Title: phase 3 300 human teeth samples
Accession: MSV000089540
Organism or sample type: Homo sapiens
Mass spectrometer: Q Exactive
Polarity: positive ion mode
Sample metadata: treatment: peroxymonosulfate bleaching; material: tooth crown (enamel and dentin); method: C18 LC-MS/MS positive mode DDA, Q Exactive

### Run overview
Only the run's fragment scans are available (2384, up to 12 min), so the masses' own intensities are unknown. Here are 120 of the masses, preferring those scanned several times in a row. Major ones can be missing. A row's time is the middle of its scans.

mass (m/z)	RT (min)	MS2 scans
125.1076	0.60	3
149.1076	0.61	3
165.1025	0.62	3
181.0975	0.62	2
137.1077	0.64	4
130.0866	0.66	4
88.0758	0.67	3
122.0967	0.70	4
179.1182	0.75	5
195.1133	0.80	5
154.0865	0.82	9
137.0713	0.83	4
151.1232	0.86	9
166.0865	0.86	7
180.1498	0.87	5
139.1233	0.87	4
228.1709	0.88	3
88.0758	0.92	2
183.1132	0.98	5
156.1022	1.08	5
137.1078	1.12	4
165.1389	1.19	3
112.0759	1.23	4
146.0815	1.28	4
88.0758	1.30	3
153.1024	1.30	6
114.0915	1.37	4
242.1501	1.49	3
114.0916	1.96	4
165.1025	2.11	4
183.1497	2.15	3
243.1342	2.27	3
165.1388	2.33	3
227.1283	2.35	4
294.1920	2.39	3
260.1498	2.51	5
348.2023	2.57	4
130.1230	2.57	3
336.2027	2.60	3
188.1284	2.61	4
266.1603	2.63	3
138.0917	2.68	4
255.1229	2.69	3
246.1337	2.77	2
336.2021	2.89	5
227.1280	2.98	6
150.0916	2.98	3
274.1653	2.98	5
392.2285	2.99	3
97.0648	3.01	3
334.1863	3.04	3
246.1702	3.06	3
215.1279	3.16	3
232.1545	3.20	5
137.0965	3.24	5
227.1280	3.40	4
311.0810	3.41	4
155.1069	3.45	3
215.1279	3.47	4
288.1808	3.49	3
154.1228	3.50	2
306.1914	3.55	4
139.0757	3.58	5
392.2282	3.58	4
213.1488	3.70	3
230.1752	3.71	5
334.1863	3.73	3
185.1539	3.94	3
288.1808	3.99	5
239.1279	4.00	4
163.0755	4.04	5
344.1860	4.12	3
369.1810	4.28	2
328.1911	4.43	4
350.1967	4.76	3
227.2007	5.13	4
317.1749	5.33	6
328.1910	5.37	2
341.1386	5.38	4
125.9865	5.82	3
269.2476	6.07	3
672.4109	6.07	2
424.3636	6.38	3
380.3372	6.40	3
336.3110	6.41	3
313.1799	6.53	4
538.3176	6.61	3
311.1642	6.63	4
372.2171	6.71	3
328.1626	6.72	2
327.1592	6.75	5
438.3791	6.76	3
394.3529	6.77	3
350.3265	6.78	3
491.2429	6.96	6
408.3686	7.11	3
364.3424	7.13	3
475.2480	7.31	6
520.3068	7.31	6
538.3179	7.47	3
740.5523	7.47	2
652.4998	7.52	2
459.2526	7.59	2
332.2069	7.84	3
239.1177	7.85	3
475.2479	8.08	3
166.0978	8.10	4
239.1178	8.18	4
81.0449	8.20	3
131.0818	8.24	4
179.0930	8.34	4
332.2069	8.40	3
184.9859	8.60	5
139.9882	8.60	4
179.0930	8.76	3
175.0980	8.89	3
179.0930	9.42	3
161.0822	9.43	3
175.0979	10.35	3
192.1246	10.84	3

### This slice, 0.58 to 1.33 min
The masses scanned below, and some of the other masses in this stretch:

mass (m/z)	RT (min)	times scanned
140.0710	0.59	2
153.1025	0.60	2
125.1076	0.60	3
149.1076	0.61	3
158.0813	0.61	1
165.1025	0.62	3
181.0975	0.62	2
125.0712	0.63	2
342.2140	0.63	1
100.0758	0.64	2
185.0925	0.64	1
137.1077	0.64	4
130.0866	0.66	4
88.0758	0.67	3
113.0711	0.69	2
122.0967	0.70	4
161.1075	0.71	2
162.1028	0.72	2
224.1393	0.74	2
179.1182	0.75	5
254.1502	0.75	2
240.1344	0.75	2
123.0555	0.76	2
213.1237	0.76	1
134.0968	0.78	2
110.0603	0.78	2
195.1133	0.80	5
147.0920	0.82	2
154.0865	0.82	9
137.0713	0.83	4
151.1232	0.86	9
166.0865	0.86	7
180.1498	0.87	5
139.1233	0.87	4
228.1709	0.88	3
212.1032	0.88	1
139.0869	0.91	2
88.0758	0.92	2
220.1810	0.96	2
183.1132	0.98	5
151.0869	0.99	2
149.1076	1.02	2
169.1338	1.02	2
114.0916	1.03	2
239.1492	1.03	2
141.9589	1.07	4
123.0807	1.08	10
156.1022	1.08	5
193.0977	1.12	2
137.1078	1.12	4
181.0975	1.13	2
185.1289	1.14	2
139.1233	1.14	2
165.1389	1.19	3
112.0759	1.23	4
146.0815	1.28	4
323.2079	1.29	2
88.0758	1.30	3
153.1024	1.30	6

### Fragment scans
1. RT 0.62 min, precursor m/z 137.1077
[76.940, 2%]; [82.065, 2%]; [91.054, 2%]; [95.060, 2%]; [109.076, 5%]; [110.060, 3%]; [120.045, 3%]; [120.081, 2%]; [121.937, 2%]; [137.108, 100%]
C8H13N2+; most likely C8H12N2 as [M+H]+. No structure assigned. Confidence 0.99.
Candidates for C8H12N2 [M+H]+, with the chance of each:
2-ethyl-3,5-dimethylpyrazine, CCc1ncc(C)nc1C, p=0.41
3-Ethyl-2,5-dimethylpyrazine, CCc1nc(C)cnc1C, p=0.17
2,3,5,6,7,8-hexahydrophthalazine, C1=C2CCCCC2=CNN1, p=0.05
something else, p=0.37
Assigned peaks:
82.065: C5H8N+ loss of C3H5N
91.054: C7H7+ loss of CH6N2
95.060: C5H7N2+ loss of C3H6
109.076: C6H9N2+ loss of C2H4
120.081: C8H10N+ loss of NH3
137.108: C8H13N2+ precursor

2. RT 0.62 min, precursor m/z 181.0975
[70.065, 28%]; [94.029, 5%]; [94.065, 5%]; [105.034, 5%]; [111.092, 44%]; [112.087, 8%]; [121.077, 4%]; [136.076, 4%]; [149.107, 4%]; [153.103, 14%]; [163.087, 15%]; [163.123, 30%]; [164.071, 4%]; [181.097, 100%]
Composition C9H13N2O2+; not identified further. Confidence 0.99.
Assigned peaks:
70.065: C4H8N+
94.029: C5H4NO+ loss of C4H9NO
94.065: C6H8N+ loss of C3H5NO2
105.034: C7H5O+ loss of C2H8N2O
111.092: C6H11N2+ loss of C3H2O2
121.077: C7H9N2+ loss of C2H4O2
136.076: C8H10NO+ loss of CH3NO
153.103: C8H13N2O+ loss of CO
163.087: C9H11N2O+ loss of H2O
164.071: C9H10NO2+ loss of NH3
181.097: C9H13N2O2+ precursor

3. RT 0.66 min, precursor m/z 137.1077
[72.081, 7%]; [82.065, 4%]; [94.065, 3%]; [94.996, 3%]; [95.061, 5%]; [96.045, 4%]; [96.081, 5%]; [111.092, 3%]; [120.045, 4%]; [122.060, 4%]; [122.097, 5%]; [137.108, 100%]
Composition C8H13N2+; not identified further. Confidence 0.95.
Assigned peaks:
72.081: C4H10N+ loss of C4H3N
82.065: C5H8N+ loss of C3H5N
94.065: C6H8N+ loss of C2H5N
95.061: C5H7N2+ loss of C3H6
96.081: C6H10N+ loss of C2H3N
111.092: C6H11N2+ loss of C2H2
137.108: C8H13N2+ precursor

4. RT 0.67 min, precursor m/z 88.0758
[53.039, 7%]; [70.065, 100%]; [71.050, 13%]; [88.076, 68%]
Composition C4H10NO+; not identified further. Confidence 0.92.
Assigned peaks:
53.039: C4H5+ loss of H2O + NH3
70.065: C4H8N+ loss of H2O
71.050: C4H7O+ loss of NH3
88.076: C4H10NO+ precursor

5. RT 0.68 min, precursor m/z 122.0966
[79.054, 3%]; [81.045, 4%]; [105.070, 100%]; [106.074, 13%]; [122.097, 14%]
Composition C8H12N+; not identified further. Confidence 1.00. Likely class: Benzene and substituted derivatives.
Assigned peaks:
105.070: C8H9+ loss of NH3
122.097: C8H12N+ precursor

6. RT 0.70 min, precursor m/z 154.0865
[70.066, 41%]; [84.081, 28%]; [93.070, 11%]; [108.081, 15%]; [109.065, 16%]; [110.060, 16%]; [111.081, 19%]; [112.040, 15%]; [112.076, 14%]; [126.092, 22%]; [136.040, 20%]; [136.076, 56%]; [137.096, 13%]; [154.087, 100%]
Composition C8H12NO2+; not identified further. Confidence 1.00.
Assigned peaks:
70.066: C4H8N+ loss of C4H4O2
84.081: C5H10N+ loss of C3H2O2
93.070: C7H9+ loss of CH3NO2
108.081: C7H10N+ loss of CH2O2
109.065: C7H9O+ loss of CH3NO
110.060: C6H8NO+ loss of C2H4O
111.081: C7H11O+ loss of HNCO
112.040: C5H6NO2+ loss of C3H6
112.076: C6H10NO+ loss of C2H2O
126.092: C7H12NO+ loss of CO
136.076: C8H10NO+ loss of H2O
154.087: C8H12NO2+ precursor

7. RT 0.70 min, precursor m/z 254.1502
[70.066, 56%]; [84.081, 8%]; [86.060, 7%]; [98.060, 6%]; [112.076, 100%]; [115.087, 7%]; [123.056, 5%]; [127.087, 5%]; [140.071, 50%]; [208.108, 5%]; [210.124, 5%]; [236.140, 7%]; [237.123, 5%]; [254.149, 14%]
C12H20N3O3+; most likely C12H19N3O3 as [M+H]+. No structure assigned. Confidence 0.91. Likely class: Carboxylic acids and derivatives.
Candidates for C12H19N3O3 [M+H]+, with the chance of each:
CC(=O)N1CCCC1C(=O)N1CCCC1C(N)=O, p=0.49
CC=C(NC(=O)C1CCCN1C(C)=O)C(=O)NC, p=0.03
something else, p=0.48
Assigned peaks:
70.066: C4H8N+
84.081: C5H10N+
86.060: C4H8NO+
98.060: C5H8NO+
112.076: C6H10NO+
115.087: C5H11N2O+
123.056: C6H7N2O+
127.087: C6H11N2O+
140.071: C7H10NO2+
208.108: C10H14N3O2+ loss of C2H6O
210.124: C10H16N3O2+ loss of C2H4O
236.140: C12H18N3O2+ loss of H2O
237.123: C12H17N2O3+ loss of NH3
254.149: C12H20N3O3+ precursor

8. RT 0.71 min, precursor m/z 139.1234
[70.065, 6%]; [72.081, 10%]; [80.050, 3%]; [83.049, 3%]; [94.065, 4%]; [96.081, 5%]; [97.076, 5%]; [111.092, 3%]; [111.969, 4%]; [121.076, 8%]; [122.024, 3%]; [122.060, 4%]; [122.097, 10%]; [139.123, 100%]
Composition C8H15N2+; not identified further. Confidence 1.00.
Assigned peaks:
70.065: C4H8N+ loss of C4H7N
72.081: C4H10N+ loss of C4H5N
80.050: C5H6N+ loss of C3H9N
94.065: C6H8N+ loss of C2H7N
96.081: C6H10N+ loss of C2H5N
97.076: C5H9N2+ loss of C3H6
111.092: C6H11N2+ loss of C2H4
122.097: C8H12N+ loss of NH3
139.123: C8H15N2+ precursor

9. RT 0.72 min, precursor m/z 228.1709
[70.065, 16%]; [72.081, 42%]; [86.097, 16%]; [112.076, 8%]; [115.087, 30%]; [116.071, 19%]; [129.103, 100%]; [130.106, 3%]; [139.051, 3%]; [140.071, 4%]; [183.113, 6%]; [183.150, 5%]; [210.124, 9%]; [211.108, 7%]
Ion formula probably C11H22N3O2+. Confidence 0.87.
Assigned peaks:
70.065: C4H8N+
72.081: C4H10N+
86.097: C5H12N+
112.076: C6H10NO+
115.087: C5H11N2O+
116.071: C5H10NO2+
129.103: C6H13N2O+ loss of C5H9NO
183.113: C9H15N2O2+ loss of C2H7N
183.150: C10H19N2O+ loss of CH3NO

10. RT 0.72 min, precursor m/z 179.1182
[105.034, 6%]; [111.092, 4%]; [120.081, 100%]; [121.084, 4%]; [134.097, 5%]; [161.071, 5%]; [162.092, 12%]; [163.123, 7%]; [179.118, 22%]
Composition C10H15N2O+; not identified further. May be an in-source fragment. Confidence 1.00.
Assigned peaks:
105.034: C7H5O+ loss of C3H10N2
111.092: C6H11N2+ loss of C4H4O
120.081: C8H10N+ loss of C2H5NO
134.097: C9H12N+ loss of CH3NO
162.092: C10H12NO+ loss of NH3
179.118: C10H15N2O+ precursor

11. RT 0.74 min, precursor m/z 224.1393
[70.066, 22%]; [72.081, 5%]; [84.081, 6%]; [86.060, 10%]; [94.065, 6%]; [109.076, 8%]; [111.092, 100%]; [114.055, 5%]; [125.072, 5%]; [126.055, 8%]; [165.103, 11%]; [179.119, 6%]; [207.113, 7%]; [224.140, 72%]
Composition C11H18N3O2+; not identified further. Confidence 0.95.
Assigned peaks:
70.066: C4H8N+
72.081: C4H10N+
84.081: C5H10N+
86.060: C4H8NO+
94.065: C6H8N+
109.076: C6H9N2+
111.092: C6H11N2+
114.055: C5H8NO2+
125.072: C6H9N2O+ loss of C5H9NO
126.055: C6H8NO2+ loss of C5H10N2
165.103: C9H13N2O+ loss of C2H5NO
179.119: C10H15N2O+ loss of CH3NO
207.113: C11H15N2O2+ loss of NH3
224.140: C11H18N3O2+ precursor

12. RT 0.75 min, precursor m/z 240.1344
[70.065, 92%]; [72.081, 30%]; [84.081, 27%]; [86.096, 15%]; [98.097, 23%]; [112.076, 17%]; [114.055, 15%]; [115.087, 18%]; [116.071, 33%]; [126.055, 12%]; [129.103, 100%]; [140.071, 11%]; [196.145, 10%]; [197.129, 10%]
C11H18N3O3+; most likely C11H17N3O3 as [M+H]+. No structure assigned. A better scan would help confirm this. Confidence 0.71.
Candidates for C11H17N3O3 [M+H]+, with the chance of each:
O=C1CCC(C(=O)NCC(=O)N2CCCC2)N1, p=0.19
something else, p=0.81
Assigned peaks:
70.065: C4H8N+
72.081: C4H10N+
84.081: C5H10N+
86.096: C5H12N+
98.097: C6H12N+
112.076: C6H10NO+
114.055: C5H8NO2+
115.087: C5H11N2O+
116.071: C5H10NO2+
126.055: C6H8NO2+
129.103: C6H13N2O+
140.071: C7H10NO2+
196.145: C10H18N3O+ loss of CO2
197.129: C10H17N2O2+ loss of HNCO

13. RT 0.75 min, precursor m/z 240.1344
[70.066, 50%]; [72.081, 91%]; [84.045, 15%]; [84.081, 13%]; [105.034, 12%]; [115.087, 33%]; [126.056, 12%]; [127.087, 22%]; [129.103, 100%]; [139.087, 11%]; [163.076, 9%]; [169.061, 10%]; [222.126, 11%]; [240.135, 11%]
C11H18N3O3+; most likely C11H17N3O3 as [M+H]+. No structure assigned. Confidence 0.76.
Candidates for C11H17N3O3 [M+H]+, with the chance of each:
O=C1CCC(C(=O)NCC(=O)N2CCCC2)N1, p=0.21
something else, p=0.79
Assigned peaks:
70.066: C4H8N+
72.081: C4H10N+
84.045: C4H6NO+
84.081: C5H10N+
105.034: C7H5O+
115.087: C5H11N2O+
126.056: C6H8NO2+
127.087: C6H11N2O+
129.103: C6H13N2O+
139.087: C7H11N2O+
163.076: C10H11O2+ loss of CH7N3O
169.061: C7H9N2O3+ loss of C4H9N
240.135: C11H18N3O3+ precursor

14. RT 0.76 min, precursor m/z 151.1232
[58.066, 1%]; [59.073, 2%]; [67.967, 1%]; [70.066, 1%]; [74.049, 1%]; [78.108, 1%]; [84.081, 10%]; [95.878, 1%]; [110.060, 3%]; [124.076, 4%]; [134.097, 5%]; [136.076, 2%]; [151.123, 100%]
Composition C9H15N2+; not identified further. Confidence 0.99.
Candidates for C9H15N2 [M]+, with the chance of each:
trimethyl(pyridin-2-ylmethyl)azanium, C[N+](C)(C)Cc1ccccn1, p=0.14
something else, p=0.86
Assigned peaks:
58.066: C3H8N+ loss of C6H7N
70.066: C4H8N+ loss of C5H7N
84.081: C5H10N+ loss of C4H5N
134.097: C9H12N+ loss of NH3
151.123: C9H15N2+ precursor

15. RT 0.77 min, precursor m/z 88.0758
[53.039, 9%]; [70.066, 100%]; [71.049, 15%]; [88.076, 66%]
Composition C4H10NO+; not identified further. Confidence 1.00.
Assigned peaks:
53.039: C4H5+ loss of H2O + NH3
70.066: C4H8N+ loss of H2O
71.049: C4H7O+ loss of NH3
88.076: C4H10NO+ precursor

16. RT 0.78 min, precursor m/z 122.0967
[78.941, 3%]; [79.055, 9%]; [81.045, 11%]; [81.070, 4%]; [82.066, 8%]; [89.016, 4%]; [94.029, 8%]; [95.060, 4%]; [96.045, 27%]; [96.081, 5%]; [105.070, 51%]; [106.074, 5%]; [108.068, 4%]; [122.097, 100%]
Composition C8H12N+; not identified further. Confidence 1.00.
Assigned peaks:
79.055: C6H7+ loss of C2H5N
81.070: C6H9+ loss of C2H3N
82.066: C5H8N+ loss of C3H4
96.081: C6H10N+ loss of C2H2
105.070: C8H9+ loss of NH3
122.097: C8H12N+ precursor

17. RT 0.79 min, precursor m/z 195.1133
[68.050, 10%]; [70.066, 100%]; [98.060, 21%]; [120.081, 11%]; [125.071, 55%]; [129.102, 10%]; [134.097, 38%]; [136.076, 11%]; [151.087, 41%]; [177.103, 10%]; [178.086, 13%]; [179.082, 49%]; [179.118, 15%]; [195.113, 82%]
Composition C10H15N2O2+; not identified further. Confidence 0.91.
Assigned peaks:
68.050: C4H6N+
70.066: C4H8N+
98.060: C5H8NO+ loss of C5H7NO
120.081: C8H10N+ loss of C2H5NO2
125.071: C6H9N2O+ loss of C4H6O
129.102: C6H13N2O+ loss of C4H2O
134.097: C9H12N+ loss of CH3NO2
136.076: C8H10NO+ loss of C2H5NO
151.087: C8H11N2O+ loss of C2H4O
177.103: C10H13N2O+ loss of H2O
178.086: C10H12NO2+ loss of NH3
179.082: C9H11N2O2+ loss of CH4
195.113: C10H15N2O2+ precursor

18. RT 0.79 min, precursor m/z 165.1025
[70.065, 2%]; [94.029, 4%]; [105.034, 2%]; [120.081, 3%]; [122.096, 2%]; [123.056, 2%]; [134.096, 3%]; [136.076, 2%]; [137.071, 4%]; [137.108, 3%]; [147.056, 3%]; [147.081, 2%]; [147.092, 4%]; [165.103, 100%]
Composition C9H13N2O+; not identified further. Confidence 0.99.
Assigned peaks:
70.065: C4H8N+ loss of C5H5NO
94.029: C5H4NO+ loss of C4H9N
105.034: C7H5O+ loss of C2H8N2
120.081: C8H10N+ loss of CH3NO
122.096: C8H12N+ loss of HNCO
123.056: C6H7N2O+ loss of C3H6
136.076: C8H10NO+ loss of CH3N
137.071: C7H9N2O+ loss of C2H4
137.108: C8H13N2+ loss of CO
147.092: C9H11N2+ loss of H2O
165.103: C9H13N2O+ precursor

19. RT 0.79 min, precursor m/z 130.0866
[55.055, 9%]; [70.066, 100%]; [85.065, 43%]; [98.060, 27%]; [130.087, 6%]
Composition C6H12NO2+; not identified further. Confidence 1.00.
Assigned peaks:
55.055: C4H7+ loss of C2H5NO2
70.066: C4H8N+ loss of C2H4O2
85.065: C5H9O+ loss of CH3NO
98.060: C5H8NO+ loss of CH4O
130.087: C6H12NO2+ precursor

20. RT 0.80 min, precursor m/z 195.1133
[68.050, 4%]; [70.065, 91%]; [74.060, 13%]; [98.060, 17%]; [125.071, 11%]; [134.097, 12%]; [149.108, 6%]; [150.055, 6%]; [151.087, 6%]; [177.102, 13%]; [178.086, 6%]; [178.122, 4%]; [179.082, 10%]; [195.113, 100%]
Composition C10H15N2O2+; not identified further. Confidence 0.99.
Assigned peaks:
68.050: C4H6N+
70.065: C4H8N+
74.060: C3H8NO+
98.060: C5H8NO+ loss of C5H7NO
125.071: C6H9N2O+ loss of C4H6O
134.097: C9H12N+ loss of CH3NO2
149.108: C9H13N2+ loss of CH2O2
150.055: C8H8NO2+ loss of C2H7N
151.087: C8H11N2O+ loss of C2H4O
177.102: C10H13N2O+ loss of H2O
178.086: C10H12NO2+ loss of NH3
179.082: C9H11N2O2+ loss of CH4
195.113: C10H15N2O2+ precursor

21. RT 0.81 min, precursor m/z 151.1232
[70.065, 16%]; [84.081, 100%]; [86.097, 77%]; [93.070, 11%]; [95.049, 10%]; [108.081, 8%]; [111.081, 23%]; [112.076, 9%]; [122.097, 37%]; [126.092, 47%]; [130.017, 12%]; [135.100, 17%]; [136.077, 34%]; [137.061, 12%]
Composition C9H15N2+; not identified further. Confidence 0.97.
Assigned peaks:
70.065: C4H8N+ loss of C5H7N
84.081: C5H10N+ loss of C4H5N
86.097: C5H12N+ loss of C4H3N
93.070: C7H9+ loss of C2H6N2
108.081: C7H10N+ loss of C2H5N
122.097: C8H12N+ loss of CH3N

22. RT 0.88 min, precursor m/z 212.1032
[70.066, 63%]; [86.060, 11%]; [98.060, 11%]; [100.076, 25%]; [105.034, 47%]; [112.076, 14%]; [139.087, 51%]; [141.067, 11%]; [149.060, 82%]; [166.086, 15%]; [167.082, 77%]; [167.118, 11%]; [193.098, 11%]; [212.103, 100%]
C9H14N3O3+; most likely C9H13N3O3 as [M+H]+. No structure assigned. Confidence 0.83.
Assigned peaks:
70.066: C4H8N+
86.060: C4H8NO+
98.060: C5H8NO+
100.076: C5H10NO+
105.034: C7H5O+
112.076: C6H10NO+
139.087: C7H11N2O+ loss of C2H3NO2
141.067: C6H9N2O2+ loss of C3H5NO
167.082: C8H11N2O2+ loss of CH3NO
212.103: C9H14N3O3+ precursor

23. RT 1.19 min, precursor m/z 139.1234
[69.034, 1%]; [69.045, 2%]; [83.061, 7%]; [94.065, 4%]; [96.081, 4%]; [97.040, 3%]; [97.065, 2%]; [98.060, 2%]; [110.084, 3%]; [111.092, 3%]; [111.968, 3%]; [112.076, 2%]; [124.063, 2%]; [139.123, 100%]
C8H15N2+; most likely C8H14N2 as [M+H]+. No structure assigned. Confidence 0.76.
Candidates, with the chance of each:
C4mim, CCCCn1cc[n+](C)c1 as [M]+, p=0.15
5-(2-methylbutyl)-1H-imidazole, CCC(C)Cc1cnc[nH]1 as [M+H]+, p=0.04
something else, p=0.81
Assigned peaks:
69.045: C3H5N2+ loss of C5H10
83.061: C4H7N2+ loss of C4H8
94.065: C6H8N+ loss of C2H7N
96.081: C6H10N+ loss of C2H5N
111.092: C6H11N2+ loss of C2H4
139.123: C8H15N2+ precursor

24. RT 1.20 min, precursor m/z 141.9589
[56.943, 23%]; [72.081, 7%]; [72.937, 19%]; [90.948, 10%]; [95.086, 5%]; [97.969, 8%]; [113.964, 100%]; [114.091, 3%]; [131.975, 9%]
Probably not a sample metabolite as such: iron adduct ion, FeC3H4NO2+. Confidence 0.97.

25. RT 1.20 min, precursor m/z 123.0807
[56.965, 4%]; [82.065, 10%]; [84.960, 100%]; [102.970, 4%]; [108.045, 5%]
Ion formula probably C8H11O+. A better scan would help confirm this. Much of the strong signal is not assigned to this ion.

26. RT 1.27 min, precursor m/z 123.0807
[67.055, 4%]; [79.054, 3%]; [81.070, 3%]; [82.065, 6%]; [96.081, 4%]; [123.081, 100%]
Composition C8H11O+; not identified further. Confidence 0.91.
Candidates for C8H10O [M+H]+, with the chance of each:
1-Phenylethanol, CC(O)c1ccccc1, p=0.03
2-Phenylethanol, OCCc1ccccc1, p=0.03
3,4-Xylenol, Cc1ccc(O)cc1C, p=0.03
2-Ethylphenol, CCc1ccccc1O, p=0.03
2-Methylbenzyl alcohol, Cc1ccccc1CO, p=0.03
something else, p=0.85
Assigned peaks:
67.055: C5H7+ loss of C3H4O
79.054: C6H7+ loss of C2H4O
81.070: C6H9+ loss of C2H2O

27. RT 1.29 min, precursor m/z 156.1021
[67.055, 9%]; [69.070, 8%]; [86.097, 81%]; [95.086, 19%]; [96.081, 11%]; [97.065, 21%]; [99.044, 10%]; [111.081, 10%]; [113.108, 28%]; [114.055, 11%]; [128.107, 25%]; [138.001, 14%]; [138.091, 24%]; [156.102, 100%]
C8H14NO2+; most likely C8H13NO2 as [M+H]+. No structure assigned. Confidence 0.90.
Assigned peaks:
67.055: C5H7+ loss of C3H7NO2
69.070: C5H9+ loss of C3H5NO2
86.097: C5H12N+ loss of C3H2O2
95.086: C7H11+ loss of CH3NO2
96.081: C6H10N+ loss of C2H4O2
97.065: C6H9O+ loss of C2H5NO
99.044: C5H7O2+ loss of C3H7N
111.081: C7H11O+ loss of CH3NO
114.055: C5H8NO2+ loss of C3H6
128.107: C7H14NO+ loss of CO
138.091: C8H12NO+ loss of H2O
156.102: C8H14NO2+ precursor

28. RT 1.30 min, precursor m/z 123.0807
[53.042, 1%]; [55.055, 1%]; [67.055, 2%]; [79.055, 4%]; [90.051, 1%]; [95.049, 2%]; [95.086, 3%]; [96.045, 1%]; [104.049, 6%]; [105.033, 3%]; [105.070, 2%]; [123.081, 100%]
C8H11O+; most likely C8H10O as [M+H]+. No structure assigned. Confidence 0.99.
Candidates for C8H10O [M+H]+, with the chance of each:
2,6-Xylenol, Cc1cccc(C)c1O, p=0.09
2,4-dimethylphenol, Cc1ccc(O)c(C)c1, p=0.03
2-Phenylethanol, OCCc1ccccc1, p=0.03
something else, p=0.85
Assigned peaks:
55.055: C4H7+ loss of C4H4O
67.055: C5H7+ loss of C3H4O
79.055: C6H7+ loss of C2H4O
95.049: C6H7O+ loss of C2H4
95.086: C7H11+ loss of CO
105.070: C8H9+ loss of H2O

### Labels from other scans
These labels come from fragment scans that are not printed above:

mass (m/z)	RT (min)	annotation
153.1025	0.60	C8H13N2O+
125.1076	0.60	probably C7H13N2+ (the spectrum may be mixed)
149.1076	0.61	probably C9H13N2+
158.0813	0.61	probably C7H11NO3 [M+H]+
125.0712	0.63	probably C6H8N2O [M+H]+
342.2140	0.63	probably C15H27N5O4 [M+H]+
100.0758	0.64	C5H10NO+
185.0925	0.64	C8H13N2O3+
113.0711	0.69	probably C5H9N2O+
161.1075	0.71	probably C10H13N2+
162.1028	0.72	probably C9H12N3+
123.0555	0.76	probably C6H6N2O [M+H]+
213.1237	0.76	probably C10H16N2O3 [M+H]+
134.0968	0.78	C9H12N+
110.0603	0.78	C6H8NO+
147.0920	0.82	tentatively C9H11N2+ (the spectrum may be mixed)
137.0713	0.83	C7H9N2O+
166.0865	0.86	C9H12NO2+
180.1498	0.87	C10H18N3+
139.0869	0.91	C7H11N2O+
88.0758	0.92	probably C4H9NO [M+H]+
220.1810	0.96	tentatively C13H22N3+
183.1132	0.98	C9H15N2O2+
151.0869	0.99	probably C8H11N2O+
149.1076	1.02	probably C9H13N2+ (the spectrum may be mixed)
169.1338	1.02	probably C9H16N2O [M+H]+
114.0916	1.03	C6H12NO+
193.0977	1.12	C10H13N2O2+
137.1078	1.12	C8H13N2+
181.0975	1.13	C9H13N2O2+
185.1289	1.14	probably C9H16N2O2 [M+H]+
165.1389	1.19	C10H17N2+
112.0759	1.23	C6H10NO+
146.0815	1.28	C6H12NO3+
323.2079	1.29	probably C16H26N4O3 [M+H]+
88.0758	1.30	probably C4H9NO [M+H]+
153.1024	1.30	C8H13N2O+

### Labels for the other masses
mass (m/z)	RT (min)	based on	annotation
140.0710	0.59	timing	probably [M+H-H2O]+ of the molecule that gives 158.0813 (C7H11NO3)
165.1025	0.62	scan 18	C9H13N2O+
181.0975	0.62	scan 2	C9H13N2O2+
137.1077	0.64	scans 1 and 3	probably C8H12N2 [M+H]+
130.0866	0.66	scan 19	C6H12NO2+
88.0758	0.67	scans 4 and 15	C4H10NO+
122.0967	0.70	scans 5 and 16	C8H12N+
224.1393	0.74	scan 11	C11H18N3O2+
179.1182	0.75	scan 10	C10H15N2O+
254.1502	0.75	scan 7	probably C12H19N3O3 [M+H]+
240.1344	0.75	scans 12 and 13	probably C11H17N3O3 [M+H]+
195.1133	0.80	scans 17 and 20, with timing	probably [M+H-H2O]+ of the molecule that gives 213.1237 (C10H16N2O3)
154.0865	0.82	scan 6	C8H12NO2+
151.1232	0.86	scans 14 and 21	C9H15N2+
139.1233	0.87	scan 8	C8H15N2+
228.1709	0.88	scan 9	tentatively C11H22N3O2+
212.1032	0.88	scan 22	probably C9H13N3O3 [M+H]+
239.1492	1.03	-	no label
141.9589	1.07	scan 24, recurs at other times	probably an iron adduct ion (perhaps background, or a peak's tail)
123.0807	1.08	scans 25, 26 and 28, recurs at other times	probably C8H10O [M+H]+ (perhaps background, or a peak's tail)
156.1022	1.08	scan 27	probably C8H13NO2 [M+H]+
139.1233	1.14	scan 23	probably C8H14N2 [M+H]+

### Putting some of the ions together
- At 0.61 min, 2 masses probably come from one molecule, C7H11NO3: 158.0813 [M+H]+ and 140.0710 [M+H-H2O]+.
- At 0.76 min, 2 masses probably come from one molecule, C10H16N2O3: 213.1237 [M+H]+ and 195.1133 [M+H-H2O]+.